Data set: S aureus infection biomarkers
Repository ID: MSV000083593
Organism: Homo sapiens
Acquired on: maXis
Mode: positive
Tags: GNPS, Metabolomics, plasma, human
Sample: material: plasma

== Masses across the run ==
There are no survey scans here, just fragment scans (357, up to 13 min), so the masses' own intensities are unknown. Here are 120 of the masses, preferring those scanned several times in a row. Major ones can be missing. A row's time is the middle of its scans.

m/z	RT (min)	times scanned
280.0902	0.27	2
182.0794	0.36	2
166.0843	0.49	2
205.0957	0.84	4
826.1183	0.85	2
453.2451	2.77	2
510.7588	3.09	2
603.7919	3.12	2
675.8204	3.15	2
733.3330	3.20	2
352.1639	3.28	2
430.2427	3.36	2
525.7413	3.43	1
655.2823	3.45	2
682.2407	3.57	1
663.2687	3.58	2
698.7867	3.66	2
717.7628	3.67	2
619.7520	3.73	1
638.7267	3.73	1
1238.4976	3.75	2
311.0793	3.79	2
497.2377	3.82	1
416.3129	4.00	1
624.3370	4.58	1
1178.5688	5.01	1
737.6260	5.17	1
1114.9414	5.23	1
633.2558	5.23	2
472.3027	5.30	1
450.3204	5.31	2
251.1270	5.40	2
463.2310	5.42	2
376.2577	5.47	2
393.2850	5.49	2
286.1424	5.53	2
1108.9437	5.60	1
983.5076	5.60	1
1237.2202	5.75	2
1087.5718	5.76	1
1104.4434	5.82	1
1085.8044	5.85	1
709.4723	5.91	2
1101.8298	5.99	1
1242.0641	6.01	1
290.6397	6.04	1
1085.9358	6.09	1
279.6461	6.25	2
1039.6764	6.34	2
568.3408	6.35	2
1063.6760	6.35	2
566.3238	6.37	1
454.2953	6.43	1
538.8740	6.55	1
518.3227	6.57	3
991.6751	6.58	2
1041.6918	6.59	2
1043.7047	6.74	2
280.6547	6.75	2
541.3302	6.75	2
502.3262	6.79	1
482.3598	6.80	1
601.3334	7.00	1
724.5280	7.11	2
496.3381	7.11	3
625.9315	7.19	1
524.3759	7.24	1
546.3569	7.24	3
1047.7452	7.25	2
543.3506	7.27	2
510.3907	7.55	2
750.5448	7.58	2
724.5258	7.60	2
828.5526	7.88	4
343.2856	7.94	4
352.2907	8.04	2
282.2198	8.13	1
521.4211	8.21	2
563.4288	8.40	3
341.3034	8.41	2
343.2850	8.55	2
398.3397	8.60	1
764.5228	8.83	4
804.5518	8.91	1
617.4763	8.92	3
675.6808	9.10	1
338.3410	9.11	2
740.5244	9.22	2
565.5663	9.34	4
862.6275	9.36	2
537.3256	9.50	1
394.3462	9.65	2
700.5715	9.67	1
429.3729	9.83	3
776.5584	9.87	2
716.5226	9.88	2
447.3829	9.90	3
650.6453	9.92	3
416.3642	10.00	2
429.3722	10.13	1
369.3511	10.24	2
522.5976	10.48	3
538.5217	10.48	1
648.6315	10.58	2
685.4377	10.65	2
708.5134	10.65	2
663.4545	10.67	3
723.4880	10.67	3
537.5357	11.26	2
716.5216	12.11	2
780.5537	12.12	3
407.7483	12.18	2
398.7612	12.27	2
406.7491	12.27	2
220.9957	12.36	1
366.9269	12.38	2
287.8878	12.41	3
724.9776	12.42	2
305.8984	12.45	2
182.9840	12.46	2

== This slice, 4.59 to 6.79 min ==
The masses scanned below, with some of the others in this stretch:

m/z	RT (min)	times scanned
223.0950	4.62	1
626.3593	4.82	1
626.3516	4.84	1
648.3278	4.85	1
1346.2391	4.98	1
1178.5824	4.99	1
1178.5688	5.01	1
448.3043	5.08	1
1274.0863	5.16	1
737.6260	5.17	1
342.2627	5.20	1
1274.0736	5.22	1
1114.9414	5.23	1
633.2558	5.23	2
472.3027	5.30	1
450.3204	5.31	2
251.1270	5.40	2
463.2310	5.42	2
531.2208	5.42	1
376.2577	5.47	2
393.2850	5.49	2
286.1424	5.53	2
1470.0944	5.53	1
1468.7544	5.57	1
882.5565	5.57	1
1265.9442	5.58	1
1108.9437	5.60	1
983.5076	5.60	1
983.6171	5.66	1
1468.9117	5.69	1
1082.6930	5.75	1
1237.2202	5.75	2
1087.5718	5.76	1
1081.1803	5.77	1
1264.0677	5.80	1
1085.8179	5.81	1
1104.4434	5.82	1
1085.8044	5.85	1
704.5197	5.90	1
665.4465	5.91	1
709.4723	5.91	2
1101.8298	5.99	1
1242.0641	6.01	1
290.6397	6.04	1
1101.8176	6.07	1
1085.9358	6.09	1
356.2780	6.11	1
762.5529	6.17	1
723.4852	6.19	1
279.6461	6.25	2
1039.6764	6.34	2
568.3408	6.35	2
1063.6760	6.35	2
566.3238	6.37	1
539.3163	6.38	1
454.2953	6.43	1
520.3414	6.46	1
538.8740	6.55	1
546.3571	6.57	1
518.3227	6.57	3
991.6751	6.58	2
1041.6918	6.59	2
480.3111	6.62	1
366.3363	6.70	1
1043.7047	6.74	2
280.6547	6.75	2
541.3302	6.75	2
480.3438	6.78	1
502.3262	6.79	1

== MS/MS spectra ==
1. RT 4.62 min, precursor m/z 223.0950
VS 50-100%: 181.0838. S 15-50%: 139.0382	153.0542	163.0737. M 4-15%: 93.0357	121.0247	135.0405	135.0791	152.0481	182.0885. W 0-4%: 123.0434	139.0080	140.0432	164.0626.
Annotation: Ion formula C12H15O4+; adduct and structure open. Likely class: Fatty Acyls.
Peak formulas, by exact mass: 181.0838 C10H13O3+; 163.0737 C10H11O2+; 153.0542 C8H9O3+; 139.0382 C7H7O3+; 135.0791 C9H11O+

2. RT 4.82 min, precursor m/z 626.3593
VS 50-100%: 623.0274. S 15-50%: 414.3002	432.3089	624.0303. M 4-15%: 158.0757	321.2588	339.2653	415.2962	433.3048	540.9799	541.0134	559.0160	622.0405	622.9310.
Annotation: Ion formula C32H52NO11+; adduct and structure open. This scan alone may not settle the call. Some main peaks are unassigned, so the spectrum may be mixed.

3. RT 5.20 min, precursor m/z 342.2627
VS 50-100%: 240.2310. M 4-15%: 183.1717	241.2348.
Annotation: Ion formula probably C19H36NO4+. This scan alone may not settle the call.
Peak formulas, by exact mass: 240.2310 C15H30NO+; 183.1717 C12H23O+

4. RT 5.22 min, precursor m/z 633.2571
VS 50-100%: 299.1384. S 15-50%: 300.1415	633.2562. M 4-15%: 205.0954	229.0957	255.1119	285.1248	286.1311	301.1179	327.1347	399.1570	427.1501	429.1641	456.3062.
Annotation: Ion formula probably C33H37N4O9+.
Peak formulas, by exact mass: 633.2562 C33H37N4O9+ (precursor); 399.1570 C26H23O4+; 286.1311 C19H16N3+; 229.0957 C13H13N2O2+; 205.0954 C11H13N2O2+

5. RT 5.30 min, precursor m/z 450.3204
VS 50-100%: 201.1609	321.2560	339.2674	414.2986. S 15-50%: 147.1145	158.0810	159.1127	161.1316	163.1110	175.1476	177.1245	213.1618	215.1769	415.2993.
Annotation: [M+H]+ of C26H43NO5, probably Glycoursodeoxycholic acid, CC(CCC(=O)NCC(=O)O)C1CCC2C3C(O)CC4CC(O)CCC4(C)C3CCC12C. Likely class: Steroids and steroid derivatives.
Peak formulas, by exact mass: 414.2986 C26H40NO3+; 339.2674 C24H35O+; 321.2560 C24H33+; 215.1769 C16H23+; 213.1618 C16H21+; 201.1609 C15H21+; 177.1245 C12H17O+; 175.1476 C13H19+; 163.1110 C11H15O+; 161.1316 C12H17+; 158.0810 C7H12NO3+; 147.1145 C11H15+
Possible structures for C26H43NO5 [M+H]+ (probability): Glycoursodeoxycholic acid, CC(CCC(=O)NCC(=O)O)C1CCC2C3C(O)CC4CC(O)CCC4(C)C3CCC12C (0.83); glycodeoxycholic acid, CC(CCC(=O)NCC(=O)O)C1CCC2C3CCC4CC(O)CCC4(C)C3CC(O)C12C (0.03); not listed (0.14)

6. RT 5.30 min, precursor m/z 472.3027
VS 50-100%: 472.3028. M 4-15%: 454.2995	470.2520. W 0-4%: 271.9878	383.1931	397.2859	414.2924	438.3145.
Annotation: Comes out with scan 5, and together they fit one molecule, C26H43NO5, as [M+H]+ there and [M+Na]+ here. So this ion is probably C26H43NNaO5+.

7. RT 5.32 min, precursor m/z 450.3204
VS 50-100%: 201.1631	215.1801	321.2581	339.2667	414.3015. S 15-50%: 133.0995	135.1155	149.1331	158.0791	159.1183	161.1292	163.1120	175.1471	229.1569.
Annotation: [M+H]+ of C26H43NO5, probably Glycoursodeoxycholic acid, CC(CCC(=O)NCC(=O)O)C1CCC2C3C(O)CC4CC(O)CCC4(C)C3CCC12C. Likely class: Steroids and steroid derivatives.
Peak formulas, by exact mass: 414.3015 C26H40NO3+; 339.2667 C24H35O+; 229.1569 C16H21O+; 215.1801 C16H23+; 201.1631 C15H21+; 175.1471 C13H19+; 163.1120 C11H15O+; 158.0791 C7H12NO3+; 149.1331 C11H17+; 135.1155 C10H15+; 133.0995 C10H13+
Possible structures for C26H43NO5 [M+H]+ (probability): Glycoursodeoxycholic acid, CC(CCC(=O)NCC(=O)O)C1CCC2C3C(O)CC4CC(O)CCC4(C)C3CCC12C (0.81); glycodeoxycholic acid, CC(CCC(=O)NCC(=O)O)C1CCC2C3CCC4CC(O)CCC4(C)C3CC(O)C12C (0.03); not listed (0.16)

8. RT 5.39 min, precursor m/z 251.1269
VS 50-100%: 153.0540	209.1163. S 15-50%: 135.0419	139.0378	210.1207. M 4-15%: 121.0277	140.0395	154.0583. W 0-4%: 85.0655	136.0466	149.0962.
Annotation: Ion C14H19O4+, likely [M+H]+ of C14H18O4; structure open.
Peak formulas, by exact mass: 209.1163 C12H17O3+; 153.0540 C8H9O3+; 139.0378 C7H7O3+; 135.0419 C8H7O2+; 121.0277 C7H5O2+

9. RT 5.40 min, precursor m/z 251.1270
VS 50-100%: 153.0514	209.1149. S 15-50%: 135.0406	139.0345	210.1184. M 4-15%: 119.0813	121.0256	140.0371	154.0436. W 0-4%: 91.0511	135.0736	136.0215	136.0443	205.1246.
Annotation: Ion formula probably C14H19O4+. Another ion of the same compound would help confirm this. Some main peaks are unassigned, so the spectrum may be mixed.

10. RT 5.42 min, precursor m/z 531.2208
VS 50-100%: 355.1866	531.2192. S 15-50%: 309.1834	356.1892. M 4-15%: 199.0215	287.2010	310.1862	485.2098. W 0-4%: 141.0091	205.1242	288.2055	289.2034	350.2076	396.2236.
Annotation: Ion C26H36NaO10+, likely [M+Na]+ of C26H36O10; structure open.
Peak formulas, by exact mass: 531.2192 C26H36NaO10+ (precursor); 485.2098 C25H34NaO8+; 287.2010 C19H27O2+

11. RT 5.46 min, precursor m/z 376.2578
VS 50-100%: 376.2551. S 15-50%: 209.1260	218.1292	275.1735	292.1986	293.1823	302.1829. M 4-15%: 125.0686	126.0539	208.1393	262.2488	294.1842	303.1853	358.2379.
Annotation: Tentatively CC(C)(C)C(=O)Nc1cc(NC(=O)C(C)(C)C)cc(NC(=O)C(C)(C)C)c1 (C21H33N3O3, [M+H]+). Likely class: Benzene and substituted derivatives.
Peak formulas, by exact mass: 376.2551 C21H34N3O3+ (precursor); 302.1829 C17H24N3O2+; 293.1823 C16H25N2O3+; 292.1986 C16H26N3O2+; 275.1735 C16H23N2O2+; 209.1260 C11H17N2O2+; 126.0539 C6H8NO2+; 125.0686 C6H9N2O+
Possible structures for C21H33N3O3 [M+H]+ (probability): CC(C)(C)C(=O)Nc1cc(NC(=O)C(C)(C)C)cc(NC(=O)C(C)(C)C)c1 (0.70); not listed (0.30)

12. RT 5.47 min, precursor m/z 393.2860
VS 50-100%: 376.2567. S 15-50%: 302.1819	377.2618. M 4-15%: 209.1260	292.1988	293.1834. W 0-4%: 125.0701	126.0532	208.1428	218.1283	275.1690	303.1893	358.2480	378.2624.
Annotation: Elutes with scan 11, and the two masses fit one molecule, C21H33N3O3, as [M+H]+ there and [M+NH4]+ here. Tentatively CC(C)(C)C(=O)Nc1cc(NC(=O)C(C)(C)C)cc(NC(=O)C(C)(C)C)c1 (C21H33N3O3, [M+NH4]+). Likely class: Benzene and substituted derivatives.
Peak formulas, by exact mass: 376.2567 C21H34N3O3+; 293.1834 C16H25N2O3+; 292.1988 C16H26N3O2+; 209.1260 C11H17N2O2+
Possible structures for C21H33N3O3 [M+NH4]+ (probability): CC(C)(C)C(=O)Nc1cc(NC(=O)C(C)(C)C)cc(NC(=O)C(C)(C)C)c1 (0.67); N-[3,5-bis(2-methylbutanoylamino)phenyl]-2-methylbutanamide, CCC(C)C(=O)Nc1cc(NC(=O)C(C)CC)cc(NC(=O)C(C)CC)c1 (0.05); not listed (0.28)

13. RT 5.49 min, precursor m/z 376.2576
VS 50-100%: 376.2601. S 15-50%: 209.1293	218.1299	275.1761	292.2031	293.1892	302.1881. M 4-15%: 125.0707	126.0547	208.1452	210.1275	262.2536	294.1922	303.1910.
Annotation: [M+H]+ of C21H33N3O3, probably CC(C)(C)C(=O)Nc1cc(NC(=O)C(C)(C)C)cc(NC(=O)C(C)(C)C)c1. Likely class: Benzene and substituted derivatives.
Peak formulas, by exact mass: 376.2601 C21H34N3O3+ (precursor); 275.1761 C16H23N2O2+; 262.2536 C18H32N+; 209.1293 C11H17N2O2+; 126.0547 C6H8NO2+; 125.0707 C6H9N2O+
Possible structures for C21H33N3O3 [M+H]+ (probability): CC(C)(C)C(=O)Nc1cc(NC(=O)C(C)(C)C)cc(NC(=O)C(C)(C)C)c1 (0.70); not listed (0.30)

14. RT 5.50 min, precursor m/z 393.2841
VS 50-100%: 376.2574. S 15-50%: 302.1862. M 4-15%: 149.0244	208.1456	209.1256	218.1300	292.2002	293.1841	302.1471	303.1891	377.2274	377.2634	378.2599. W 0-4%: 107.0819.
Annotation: Comes out with scan 13, and together they fit one molecule, C21H33N3O3, as [M+H]+ there and [M+NH4]+ here. Tentatively CC(C)(C)C(=O)Nc1cc(NC(=O)C(C)(C)C)cc(NC(=O)C(C)(C)C)c1 (C21H33N3O3, [M+NH4]+). Likely class: Benzene and substituted derivatives.
Peak formulas, by exact mass: 376.2574 C21H34N3O3+; 293.1841 C16H25N2O3+; 292.2002 C16H26N3O2+; 209.1256 C11H17N2O2+
Possible structures for C21H33N3O3 [M+NH4]+ (probability): CC(C)(C)C(=O)Nc1cc(NC(=O)C(C)(C)C)cc(NC(=O)C(C)(C)C)c1 (0.65); N-[3,5-bis(2-methylbutanoylamino)phenyl]-2-methylbutanamide, CCC(C)C(=O)Nc1cc(NC(=O)C(C)CC)cc(NC(=O)C(C)CC)c1 (0.05); not listed (0.30)

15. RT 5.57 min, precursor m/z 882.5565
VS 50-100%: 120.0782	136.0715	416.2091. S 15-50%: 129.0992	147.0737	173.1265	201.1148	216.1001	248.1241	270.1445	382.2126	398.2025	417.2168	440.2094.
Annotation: By mass alone: 147.0737 C5H11N2O3+. No formula scored well. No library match.

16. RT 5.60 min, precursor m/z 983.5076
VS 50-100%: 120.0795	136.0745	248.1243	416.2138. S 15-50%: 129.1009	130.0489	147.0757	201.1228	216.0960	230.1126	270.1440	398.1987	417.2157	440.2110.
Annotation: No formula scored well. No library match.

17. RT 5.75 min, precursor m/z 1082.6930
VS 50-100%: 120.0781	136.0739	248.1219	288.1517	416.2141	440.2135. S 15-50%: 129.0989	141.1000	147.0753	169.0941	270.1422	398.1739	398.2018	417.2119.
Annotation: No formula scored well. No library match.

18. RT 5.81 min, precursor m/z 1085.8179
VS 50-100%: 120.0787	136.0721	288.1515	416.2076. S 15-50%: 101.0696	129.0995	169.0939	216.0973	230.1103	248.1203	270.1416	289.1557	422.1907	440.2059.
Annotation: By mass alone: 101.0696 C4H9N2O+. No formula scored well. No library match.

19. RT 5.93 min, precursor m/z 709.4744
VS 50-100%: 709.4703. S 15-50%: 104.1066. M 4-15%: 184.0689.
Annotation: Ion formula probably C38H71NaO8P+. Another ion of the same compound would help confirm this.

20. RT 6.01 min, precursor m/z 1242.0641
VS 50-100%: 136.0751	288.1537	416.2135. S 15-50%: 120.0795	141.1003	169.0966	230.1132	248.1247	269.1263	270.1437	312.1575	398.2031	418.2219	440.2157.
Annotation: No formula scored well. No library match.

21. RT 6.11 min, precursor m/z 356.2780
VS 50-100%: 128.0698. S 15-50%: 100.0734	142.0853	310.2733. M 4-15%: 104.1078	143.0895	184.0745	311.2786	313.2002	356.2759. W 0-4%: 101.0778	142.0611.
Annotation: [M+H]+ of C20H37NO4; probably 1-(3-dodecoxy-3-oxopropyl)pyrrolidine-2-carboxylic acid, CCCCCCCCCCCCOC(=O)CCN1CCCC1C(=O)O or a near isomer. Likely class: Carboxylic acids and derivatives.
Peak formulas, by exact mass: 356.2759 C20H38NO4+ (precursor); 310.2733 C19H36NO2+; 142.0853 C7H12NO2+; 128.0698 C6H10NO2+; 104.1078 C5H14NO+; 100.0734 C5H10NO+

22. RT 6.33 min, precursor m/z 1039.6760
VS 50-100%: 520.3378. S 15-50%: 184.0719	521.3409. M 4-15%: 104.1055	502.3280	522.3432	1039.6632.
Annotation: Ion formula probably C52H101N2O14P2+. Some main peaks are unassigned, so the spectrum may be mixed.

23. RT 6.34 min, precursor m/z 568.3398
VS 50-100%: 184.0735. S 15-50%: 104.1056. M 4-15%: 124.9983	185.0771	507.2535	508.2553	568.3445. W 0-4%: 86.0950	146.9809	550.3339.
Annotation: Likely the lipid LPC 22:6 (C30H50NO7P, [M+H]+).
Peak formulas, by exact mass: 124.9983 C2H6O4P+; 104.1056 C5H14NO+

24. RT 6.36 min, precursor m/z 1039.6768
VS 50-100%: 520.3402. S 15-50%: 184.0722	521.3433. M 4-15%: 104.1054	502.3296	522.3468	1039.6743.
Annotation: Ion formula probably C52H101N2O14P2+. Some main peaks are unassigned, so the spectrum may be mixed.

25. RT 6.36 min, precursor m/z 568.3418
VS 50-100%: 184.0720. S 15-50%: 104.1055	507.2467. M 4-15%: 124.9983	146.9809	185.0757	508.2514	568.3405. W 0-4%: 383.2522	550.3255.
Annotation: Likely the lipid LPC 22:6 (C30H50NO7P, [M+H]+).
Peak formulas, by exact mass: 568.3405 C30H51NO7P+ (precursor); 124.9983 C2H6O4P+; 104.1055 C5H14NO+

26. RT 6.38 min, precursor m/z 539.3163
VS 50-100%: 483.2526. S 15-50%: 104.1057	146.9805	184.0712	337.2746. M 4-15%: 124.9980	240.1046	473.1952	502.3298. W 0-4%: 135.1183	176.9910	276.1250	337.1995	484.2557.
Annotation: Ion formula probably C26H49N2NaO6P+. Another ion of the same compound would help confirm this.
Peak formulas, by exact mass: 502.3298 C26H49NO6P+; 483.2526 C22H41N2NaO6P+; 104.1057 C5H14NO+

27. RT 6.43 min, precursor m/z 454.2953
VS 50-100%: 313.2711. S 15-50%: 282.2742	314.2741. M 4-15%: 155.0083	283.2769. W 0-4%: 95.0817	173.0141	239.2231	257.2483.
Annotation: Likely the lipid LPE 16:0 (C21H44NO7P, [M+H]+).
Peak formulas, by exact mass: 313.2711 C19H37O3+; 282.2742 C18H36NO+; 155.0083 C3H8O5P+

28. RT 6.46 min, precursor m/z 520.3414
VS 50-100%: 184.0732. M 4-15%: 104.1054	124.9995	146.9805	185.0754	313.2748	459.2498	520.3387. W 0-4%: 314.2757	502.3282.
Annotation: Tentatively the lipid LPC 18:2 (C26H50NO7P, [M+H]+).
Peak formulas, by exact mass: 520.3387 C26H51NO7P+ (precursor); 313.2748 C19H37O3+; 124.9995 C2H6O4P+; 104.1054 C5H14NO+

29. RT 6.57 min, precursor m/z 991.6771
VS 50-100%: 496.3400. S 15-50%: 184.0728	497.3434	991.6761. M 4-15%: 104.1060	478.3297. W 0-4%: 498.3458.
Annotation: Ion formula C48H101N2O14P2+; adduct and structure open. This scan alone may not settle the call.
Peak formulas, by exact mass: 991.6761 C48H101N2O14P2+ (precursor); 104.1060 C5H14NO+

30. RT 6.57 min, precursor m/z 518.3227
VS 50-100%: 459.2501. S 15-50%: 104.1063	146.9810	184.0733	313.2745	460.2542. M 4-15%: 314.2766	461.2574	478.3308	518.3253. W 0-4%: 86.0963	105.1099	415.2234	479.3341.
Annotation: Tentative: LPC 16:0 (C24H50NO7P, [M+Na]+). Class: lysophosphatidylcholine.
Peak formulas, by exact mass: 459.2501 C21H41NaO7P+; 146.9810 C2H5NaO4P+; 104.1063 C5H14NO+; 86.0963 C5H12N+

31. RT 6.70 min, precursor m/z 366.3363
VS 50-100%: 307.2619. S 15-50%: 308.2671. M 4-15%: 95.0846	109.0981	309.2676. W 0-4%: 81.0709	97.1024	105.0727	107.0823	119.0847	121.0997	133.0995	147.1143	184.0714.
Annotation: Ion C23H44NO2+, likely [M]+ of C23H44NO2; structure open.
Peak formulas, by exact mass: 307.2619 C20H35O2+; 95.0846 C7H11+

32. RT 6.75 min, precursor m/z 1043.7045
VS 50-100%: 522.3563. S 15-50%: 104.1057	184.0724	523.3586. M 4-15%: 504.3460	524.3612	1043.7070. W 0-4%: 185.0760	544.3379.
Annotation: Ion formula C52H105N2O14P2+; adduct and structure open. Some main peaks are unassigned, so the spectrum may be mixed.

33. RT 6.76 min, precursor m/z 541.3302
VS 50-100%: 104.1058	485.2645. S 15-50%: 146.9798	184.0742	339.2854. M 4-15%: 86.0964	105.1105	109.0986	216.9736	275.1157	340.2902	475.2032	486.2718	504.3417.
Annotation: Neutral losses: C4H8 to 485.2645. By mass alone: 104.1058 C5H14NO+, 86.0964 C5H12N+. Possible markers: 104.1058 (choline). No formula scored well. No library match.

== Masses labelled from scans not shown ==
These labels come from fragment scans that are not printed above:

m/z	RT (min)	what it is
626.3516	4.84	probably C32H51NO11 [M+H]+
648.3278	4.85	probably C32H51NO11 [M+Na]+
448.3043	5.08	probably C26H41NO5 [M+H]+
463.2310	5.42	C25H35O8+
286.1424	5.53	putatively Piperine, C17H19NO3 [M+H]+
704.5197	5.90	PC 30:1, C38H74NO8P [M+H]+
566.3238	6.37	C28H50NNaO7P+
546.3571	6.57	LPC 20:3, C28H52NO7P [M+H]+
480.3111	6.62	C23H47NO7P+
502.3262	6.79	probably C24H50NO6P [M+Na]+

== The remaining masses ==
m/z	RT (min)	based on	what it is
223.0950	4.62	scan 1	C12H15O4+
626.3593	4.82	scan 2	probably C32H52NO11+ (the spectrum may be mixed)
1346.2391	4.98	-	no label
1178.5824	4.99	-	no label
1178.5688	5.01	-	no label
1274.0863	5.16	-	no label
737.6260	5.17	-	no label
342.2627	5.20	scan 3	tentatively C19H36NO4+
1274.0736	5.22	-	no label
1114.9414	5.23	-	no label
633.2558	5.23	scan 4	tentatively C33H37N4O9+
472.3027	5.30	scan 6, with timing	probably [M+Na]+ of the molecule that gives 450.3204 (likely Glycoursodeoxycholic acid)
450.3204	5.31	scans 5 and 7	likely Glycoursodeoxycholic acid, C26H43NO5 [M+H]+
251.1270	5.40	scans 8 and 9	probably C14H18O4 [M+H]+
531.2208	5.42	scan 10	probably C26H36O10 [M+Na]+
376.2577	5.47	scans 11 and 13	likely CC(C)(C)C(=O)Nc1cc(NC(=O)C(C)(C)C)cc(NC(=O)C(C)(C)C)c1, C21H33N3O3 [M+H]+, usually a lab contaminant
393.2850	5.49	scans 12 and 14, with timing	probably [M+NH4]+ of the molecule that gives 376.2577 (C21H33N3O3), usually a lab contaminant
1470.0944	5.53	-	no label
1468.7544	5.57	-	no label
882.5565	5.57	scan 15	no label
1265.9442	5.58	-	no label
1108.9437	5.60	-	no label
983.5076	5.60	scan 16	no label
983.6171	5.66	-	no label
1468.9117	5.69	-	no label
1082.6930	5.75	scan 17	no label
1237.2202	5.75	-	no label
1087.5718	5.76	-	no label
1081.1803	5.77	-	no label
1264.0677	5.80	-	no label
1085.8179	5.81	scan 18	no label
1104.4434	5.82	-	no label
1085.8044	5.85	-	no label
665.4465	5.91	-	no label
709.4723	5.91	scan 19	tentatively C38H71NaO8P+
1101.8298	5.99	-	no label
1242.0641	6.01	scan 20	no label
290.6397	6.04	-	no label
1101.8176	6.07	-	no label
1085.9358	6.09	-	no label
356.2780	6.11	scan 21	likely 1-(3-dodecoxy-3-oxopropyl)pyrrolidine-2-carboxylic acid or an isomer, C20H37NO4 [M+H]+, usually a lab contaminant
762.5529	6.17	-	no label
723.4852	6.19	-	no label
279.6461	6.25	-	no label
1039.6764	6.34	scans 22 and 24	tentatively C52H101N2O14P2+ (the spectrum may be mixed)
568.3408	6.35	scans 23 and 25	likely LPC 22:6, C30H50NO7P [M+H]+
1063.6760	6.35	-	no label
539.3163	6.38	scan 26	tentatively C26H49N2NaO6P+
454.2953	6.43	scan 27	likely LPE 16:0, C21H44NO7P [M+H]+
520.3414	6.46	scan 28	tentatively LPC 18:2, C26H50NO7P [M+H]+
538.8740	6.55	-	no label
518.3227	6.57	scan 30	tentatively LPC 16:0 or an isomer, C24H50NO7P [M+Na]+
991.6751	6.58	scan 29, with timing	probably [2M+H]+ of the molecule that gives 518.3227 (tentatively LPC 16:0 or an isomer)
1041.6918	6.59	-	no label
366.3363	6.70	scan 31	probably C23H44NO2 [M]+
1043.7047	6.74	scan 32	probably C52H105N2O14P2+ (the spectrum may be mixed)
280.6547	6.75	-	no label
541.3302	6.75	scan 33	no label
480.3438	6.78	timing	probably [M+H]+ of the molecule that gives 502.3262 (C24H50NO6P)

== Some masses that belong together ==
- At 5.31 min, 2 masses probably come from one molecule, likely Glycoursodeoxycholic acid (C26H43NO5): 450.3204 [M+H]+ and 472.3027 [M+Na]+.
- At 5.47 min, 2 masses probably come from one molecule, likely CC(C)(C)C(=O)Nc1cc(NC(=O)C(C)(C)C)cc(NC(=O)C(C)(C)C)c1 (C21H33N3O3), usually a lab contaminant: 376.2577 [M+H]+ and 393.2850 [M+NH4]+.
- At 6.57 min, 2 masses probably come from one molecule, tentatively LPC 16:0 or an isomer (C24H50NO7P): 518.3227 [M+Na]+ and 991.6751 [2M+H]+.
- At 6.79 min, 2 masses probably come from one molecule, C24H50NO6P: 502.3262 [M+Na]+ and 480.3438 [M+H]+.